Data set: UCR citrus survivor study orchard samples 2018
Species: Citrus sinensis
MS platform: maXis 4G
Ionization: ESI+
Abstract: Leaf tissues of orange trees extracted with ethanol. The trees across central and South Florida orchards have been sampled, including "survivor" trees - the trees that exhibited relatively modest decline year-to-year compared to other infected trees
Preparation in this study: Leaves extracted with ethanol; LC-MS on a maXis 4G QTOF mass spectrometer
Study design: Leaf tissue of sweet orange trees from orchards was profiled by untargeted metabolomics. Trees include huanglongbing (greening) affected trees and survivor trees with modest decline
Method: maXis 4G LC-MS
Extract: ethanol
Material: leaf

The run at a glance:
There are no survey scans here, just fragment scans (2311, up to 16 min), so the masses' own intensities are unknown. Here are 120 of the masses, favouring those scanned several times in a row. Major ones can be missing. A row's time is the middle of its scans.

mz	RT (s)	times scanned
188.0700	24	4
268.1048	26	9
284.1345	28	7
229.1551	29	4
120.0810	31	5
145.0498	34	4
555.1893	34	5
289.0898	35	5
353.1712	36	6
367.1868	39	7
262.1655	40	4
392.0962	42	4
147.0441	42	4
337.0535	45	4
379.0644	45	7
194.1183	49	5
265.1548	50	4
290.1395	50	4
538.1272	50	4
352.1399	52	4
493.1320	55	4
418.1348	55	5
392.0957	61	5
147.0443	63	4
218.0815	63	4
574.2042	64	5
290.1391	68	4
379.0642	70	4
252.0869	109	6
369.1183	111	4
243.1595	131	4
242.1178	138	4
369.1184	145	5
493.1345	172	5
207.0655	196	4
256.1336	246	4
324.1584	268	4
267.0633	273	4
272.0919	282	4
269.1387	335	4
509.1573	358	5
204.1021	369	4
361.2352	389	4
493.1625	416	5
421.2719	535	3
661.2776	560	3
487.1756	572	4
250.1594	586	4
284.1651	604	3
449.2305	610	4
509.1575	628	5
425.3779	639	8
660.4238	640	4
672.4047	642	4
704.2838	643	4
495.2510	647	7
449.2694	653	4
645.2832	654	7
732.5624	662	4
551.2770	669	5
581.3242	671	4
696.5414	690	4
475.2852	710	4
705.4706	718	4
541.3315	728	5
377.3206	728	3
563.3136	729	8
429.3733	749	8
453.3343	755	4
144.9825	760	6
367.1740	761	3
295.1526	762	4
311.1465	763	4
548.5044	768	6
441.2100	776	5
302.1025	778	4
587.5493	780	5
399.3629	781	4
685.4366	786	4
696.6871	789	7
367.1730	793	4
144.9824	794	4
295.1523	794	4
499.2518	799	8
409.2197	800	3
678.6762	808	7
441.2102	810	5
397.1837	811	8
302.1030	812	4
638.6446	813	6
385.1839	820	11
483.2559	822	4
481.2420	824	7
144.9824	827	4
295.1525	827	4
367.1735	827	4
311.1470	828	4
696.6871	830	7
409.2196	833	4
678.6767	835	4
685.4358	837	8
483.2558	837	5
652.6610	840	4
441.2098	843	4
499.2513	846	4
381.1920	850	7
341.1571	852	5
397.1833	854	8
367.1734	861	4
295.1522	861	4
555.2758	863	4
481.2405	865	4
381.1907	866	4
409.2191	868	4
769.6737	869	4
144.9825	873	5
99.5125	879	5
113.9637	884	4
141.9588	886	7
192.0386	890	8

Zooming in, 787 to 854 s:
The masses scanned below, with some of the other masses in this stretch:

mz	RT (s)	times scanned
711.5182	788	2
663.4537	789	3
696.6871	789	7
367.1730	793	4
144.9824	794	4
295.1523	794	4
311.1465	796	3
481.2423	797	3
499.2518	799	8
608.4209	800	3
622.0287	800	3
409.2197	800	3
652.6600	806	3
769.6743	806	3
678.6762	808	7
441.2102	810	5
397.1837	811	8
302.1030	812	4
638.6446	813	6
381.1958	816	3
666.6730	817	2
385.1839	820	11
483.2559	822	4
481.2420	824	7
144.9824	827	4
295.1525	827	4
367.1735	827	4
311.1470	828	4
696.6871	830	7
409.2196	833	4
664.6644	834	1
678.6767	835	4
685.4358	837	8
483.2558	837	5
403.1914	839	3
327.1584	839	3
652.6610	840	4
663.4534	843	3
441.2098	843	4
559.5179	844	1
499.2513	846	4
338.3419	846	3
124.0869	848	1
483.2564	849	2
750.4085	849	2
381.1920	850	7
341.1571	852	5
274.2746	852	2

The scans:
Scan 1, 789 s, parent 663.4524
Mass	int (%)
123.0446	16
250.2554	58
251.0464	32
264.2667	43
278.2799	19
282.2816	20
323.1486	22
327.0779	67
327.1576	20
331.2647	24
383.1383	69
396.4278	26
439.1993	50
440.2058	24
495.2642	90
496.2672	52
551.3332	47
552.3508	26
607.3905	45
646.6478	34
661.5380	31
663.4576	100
Composition C42H64O4P+; not identified further. A better scan would help confirm this.

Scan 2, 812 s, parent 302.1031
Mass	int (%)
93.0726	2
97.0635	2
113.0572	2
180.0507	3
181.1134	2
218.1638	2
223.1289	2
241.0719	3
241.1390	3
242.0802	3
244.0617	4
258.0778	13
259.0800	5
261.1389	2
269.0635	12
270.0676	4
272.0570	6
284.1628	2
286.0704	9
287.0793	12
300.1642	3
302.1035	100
Tentative composition C16H16NO5+.

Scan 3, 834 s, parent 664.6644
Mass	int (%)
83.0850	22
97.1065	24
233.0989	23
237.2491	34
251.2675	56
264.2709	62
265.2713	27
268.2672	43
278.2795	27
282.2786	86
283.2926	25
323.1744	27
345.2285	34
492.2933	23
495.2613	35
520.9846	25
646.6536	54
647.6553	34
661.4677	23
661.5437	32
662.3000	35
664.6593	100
Mass differences fit H2O to 646.6536.

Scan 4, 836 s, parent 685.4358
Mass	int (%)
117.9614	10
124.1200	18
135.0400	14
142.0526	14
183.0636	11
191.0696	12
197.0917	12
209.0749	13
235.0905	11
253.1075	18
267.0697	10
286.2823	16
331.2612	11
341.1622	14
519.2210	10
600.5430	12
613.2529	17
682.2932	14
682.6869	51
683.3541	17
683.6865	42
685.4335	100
Tentative composition C42H63NaO4P+. Another ion of the same compound would help confirm this. Some main peaks are unassigned, so the spectrum may be mixed.

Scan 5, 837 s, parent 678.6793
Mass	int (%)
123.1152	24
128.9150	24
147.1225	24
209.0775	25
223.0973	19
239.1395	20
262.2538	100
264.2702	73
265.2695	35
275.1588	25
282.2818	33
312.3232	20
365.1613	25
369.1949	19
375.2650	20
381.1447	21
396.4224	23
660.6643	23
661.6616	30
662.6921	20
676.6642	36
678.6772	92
Tentative composition C44H88NO3+. A better scan would help confirm this.

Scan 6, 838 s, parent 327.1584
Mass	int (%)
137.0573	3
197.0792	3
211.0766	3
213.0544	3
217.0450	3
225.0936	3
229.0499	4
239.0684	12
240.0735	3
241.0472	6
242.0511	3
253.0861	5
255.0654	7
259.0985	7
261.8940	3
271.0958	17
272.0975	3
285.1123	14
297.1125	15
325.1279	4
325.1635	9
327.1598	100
Tentative composition C20H23O4+. A better scan would help confirm this.

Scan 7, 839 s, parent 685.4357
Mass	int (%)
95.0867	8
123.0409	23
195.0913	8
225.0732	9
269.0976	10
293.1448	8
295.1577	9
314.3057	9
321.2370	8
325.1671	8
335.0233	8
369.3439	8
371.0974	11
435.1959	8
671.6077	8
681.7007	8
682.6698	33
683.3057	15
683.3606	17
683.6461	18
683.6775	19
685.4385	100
Composition C42H63NaO4P+; not identified further. Another ion of the same compound would help confirm this.

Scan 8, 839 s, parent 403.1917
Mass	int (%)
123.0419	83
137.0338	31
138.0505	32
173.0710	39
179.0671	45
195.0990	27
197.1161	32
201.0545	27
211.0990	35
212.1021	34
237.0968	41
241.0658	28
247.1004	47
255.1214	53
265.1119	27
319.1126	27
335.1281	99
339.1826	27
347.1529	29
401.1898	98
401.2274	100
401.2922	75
Mass differences fit C5H8 to 335.1281.

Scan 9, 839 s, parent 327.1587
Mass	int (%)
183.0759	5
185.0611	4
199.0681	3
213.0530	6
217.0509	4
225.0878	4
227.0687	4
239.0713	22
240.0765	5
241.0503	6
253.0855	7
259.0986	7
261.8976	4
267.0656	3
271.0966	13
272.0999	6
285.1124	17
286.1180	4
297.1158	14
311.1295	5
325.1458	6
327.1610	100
Composition C20H23O4+; not identified further. A better scan would help confirm this.

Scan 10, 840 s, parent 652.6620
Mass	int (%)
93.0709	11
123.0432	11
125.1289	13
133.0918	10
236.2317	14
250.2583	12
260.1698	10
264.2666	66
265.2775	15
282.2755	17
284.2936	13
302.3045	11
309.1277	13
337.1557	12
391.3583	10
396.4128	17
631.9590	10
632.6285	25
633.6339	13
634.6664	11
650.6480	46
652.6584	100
Tentative composition C42H86NO3+. A better scan would help confirm this.

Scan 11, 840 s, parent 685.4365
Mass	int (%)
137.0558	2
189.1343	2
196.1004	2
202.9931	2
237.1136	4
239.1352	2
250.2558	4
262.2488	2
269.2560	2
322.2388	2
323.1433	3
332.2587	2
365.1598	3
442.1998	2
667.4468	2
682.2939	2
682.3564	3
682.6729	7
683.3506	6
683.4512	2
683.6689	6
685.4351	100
Tentative composition C42H63NaO4P+. Another ion of the same compound would help confirm this.

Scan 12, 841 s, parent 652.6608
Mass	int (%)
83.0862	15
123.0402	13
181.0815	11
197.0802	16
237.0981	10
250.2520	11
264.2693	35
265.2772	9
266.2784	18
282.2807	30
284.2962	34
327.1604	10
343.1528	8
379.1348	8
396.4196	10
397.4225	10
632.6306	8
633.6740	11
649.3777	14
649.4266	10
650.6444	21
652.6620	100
Tentative composition C42H86NO3+.

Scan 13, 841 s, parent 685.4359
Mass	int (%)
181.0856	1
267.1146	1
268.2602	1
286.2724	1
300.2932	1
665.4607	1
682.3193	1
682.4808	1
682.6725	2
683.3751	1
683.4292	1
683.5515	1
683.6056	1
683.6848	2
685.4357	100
Composition C42H63NaO4P+; not identified further. Another ion of the same compound would help confirm this.

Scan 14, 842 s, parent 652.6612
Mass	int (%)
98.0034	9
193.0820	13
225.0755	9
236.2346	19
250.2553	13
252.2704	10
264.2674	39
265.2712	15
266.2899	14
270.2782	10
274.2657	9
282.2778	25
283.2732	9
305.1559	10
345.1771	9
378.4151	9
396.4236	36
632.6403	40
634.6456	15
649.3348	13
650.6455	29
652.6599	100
Tentative composition C42H86NO3+.

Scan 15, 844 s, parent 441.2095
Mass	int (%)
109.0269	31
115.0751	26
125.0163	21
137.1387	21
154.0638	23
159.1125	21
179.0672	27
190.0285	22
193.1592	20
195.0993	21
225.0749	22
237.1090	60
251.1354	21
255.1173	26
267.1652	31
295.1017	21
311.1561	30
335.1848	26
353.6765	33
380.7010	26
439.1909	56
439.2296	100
Low-mass fragments fit 159.1125 C7H15N2O2+, 115.0751 C6H11O2+.

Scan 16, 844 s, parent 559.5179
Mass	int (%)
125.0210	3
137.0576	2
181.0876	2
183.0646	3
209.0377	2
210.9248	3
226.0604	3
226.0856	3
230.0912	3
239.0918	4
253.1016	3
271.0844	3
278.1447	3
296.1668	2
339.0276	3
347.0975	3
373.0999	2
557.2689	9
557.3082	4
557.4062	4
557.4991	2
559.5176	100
Tentative composition C34H68N2NaO2+. Another ion of the same compound would help confirm this.

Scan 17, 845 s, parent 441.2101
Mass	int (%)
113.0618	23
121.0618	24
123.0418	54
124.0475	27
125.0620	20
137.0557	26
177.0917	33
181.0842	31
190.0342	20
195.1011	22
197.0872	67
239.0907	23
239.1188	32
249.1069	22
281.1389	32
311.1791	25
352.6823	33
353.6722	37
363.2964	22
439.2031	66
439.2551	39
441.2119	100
Tentative composition C20H34NaO9+. This spectrum alone may not be enough to confirm it. Some main peaks are unassigned, so the spectrum may be mixed.

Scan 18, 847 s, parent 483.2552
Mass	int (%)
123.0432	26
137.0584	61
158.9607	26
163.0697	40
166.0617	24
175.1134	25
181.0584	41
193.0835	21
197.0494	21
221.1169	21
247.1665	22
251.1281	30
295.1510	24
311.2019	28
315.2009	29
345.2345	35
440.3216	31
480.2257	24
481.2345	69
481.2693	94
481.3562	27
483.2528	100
Unassigned.

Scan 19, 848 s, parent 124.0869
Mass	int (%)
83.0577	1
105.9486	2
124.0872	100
Composition C6H10N3+; not identified further. A better scan would help confirm this.

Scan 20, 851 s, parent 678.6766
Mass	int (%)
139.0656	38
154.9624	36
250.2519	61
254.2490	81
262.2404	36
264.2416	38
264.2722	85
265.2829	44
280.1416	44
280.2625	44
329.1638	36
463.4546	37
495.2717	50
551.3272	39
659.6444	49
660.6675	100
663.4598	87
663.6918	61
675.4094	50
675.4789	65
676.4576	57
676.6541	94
Likely formula C44H87NO3 ([M+H]+, ion C44H88NO3+). Some main peaks are unassigned, so the spectrum may be mixed.

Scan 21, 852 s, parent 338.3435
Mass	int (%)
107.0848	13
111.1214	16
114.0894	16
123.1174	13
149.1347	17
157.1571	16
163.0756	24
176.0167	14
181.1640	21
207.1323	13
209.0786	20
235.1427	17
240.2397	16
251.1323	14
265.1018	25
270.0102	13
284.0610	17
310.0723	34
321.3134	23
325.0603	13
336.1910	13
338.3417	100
Tentative composition C22H44NO+. A better scan would help confirm this. Some main peaks are unassigned, so the spectrum may be mixed.

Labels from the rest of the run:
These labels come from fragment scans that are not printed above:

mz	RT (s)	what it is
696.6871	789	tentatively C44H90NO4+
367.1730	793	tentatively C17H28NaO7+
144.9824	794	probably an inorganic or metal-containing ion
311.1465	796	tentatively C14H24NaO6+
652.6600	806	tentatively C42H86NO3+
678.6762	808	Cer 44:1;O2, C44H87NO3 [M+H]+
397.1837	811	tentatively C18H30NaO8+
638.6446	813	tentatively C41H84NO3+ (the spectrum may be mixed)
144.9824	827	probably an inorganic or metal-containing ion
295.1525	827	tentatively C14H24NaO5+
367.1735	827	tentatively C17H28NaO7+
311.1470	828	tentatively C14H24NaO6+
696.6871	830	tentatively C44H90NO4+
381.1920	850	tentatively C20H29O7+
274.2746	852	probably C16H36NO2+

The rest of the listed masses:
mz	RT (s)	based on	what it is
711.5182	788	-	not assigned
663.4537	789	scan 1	probably C42H64O4P+
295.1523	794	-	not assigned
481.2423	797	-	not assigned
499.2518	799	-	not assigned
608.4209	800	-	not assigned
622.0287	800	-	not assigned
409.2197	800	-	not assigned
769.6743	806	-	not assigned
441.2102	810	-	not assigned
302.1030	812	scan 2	tentatively C16H16NO5+
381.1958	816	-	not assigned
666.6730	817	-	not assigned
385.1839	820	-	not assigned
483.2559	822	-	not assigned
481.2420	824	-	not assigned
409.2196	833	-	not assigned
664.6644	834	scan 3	not assigned
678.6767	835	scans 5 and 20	probably C44H87NO3 [M+H]+ (the spectrum may be mixed)
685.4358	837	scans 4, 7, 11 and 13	tentatively C42H63NaO4P+ (the spectrum may be mixed)
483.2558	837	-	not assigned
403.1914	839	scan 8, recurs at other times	not assigned (perhaps background, or a peak's tail)
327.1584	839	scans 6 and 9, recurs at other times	tentatively C20H23O4+ (perhaps background, or a peak's tail)
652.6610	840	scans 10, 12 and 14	tentatively C42H86NO3+
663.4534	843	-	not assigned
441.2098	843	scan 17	tentatively C20H34NaO9+ (the spectrum may be mixed)
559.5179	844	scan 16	tentatively C34H68N2NaO2+
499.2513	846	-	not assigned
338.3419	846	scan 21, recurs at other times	tentatively C22H44NO+ (the spectrum may be mixed) (perhaps background, or a peak's tail)
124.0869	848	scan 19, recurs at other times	probably C6H10N3+ (perhaps background, or a peak's tail)
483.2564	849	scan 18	not assigned
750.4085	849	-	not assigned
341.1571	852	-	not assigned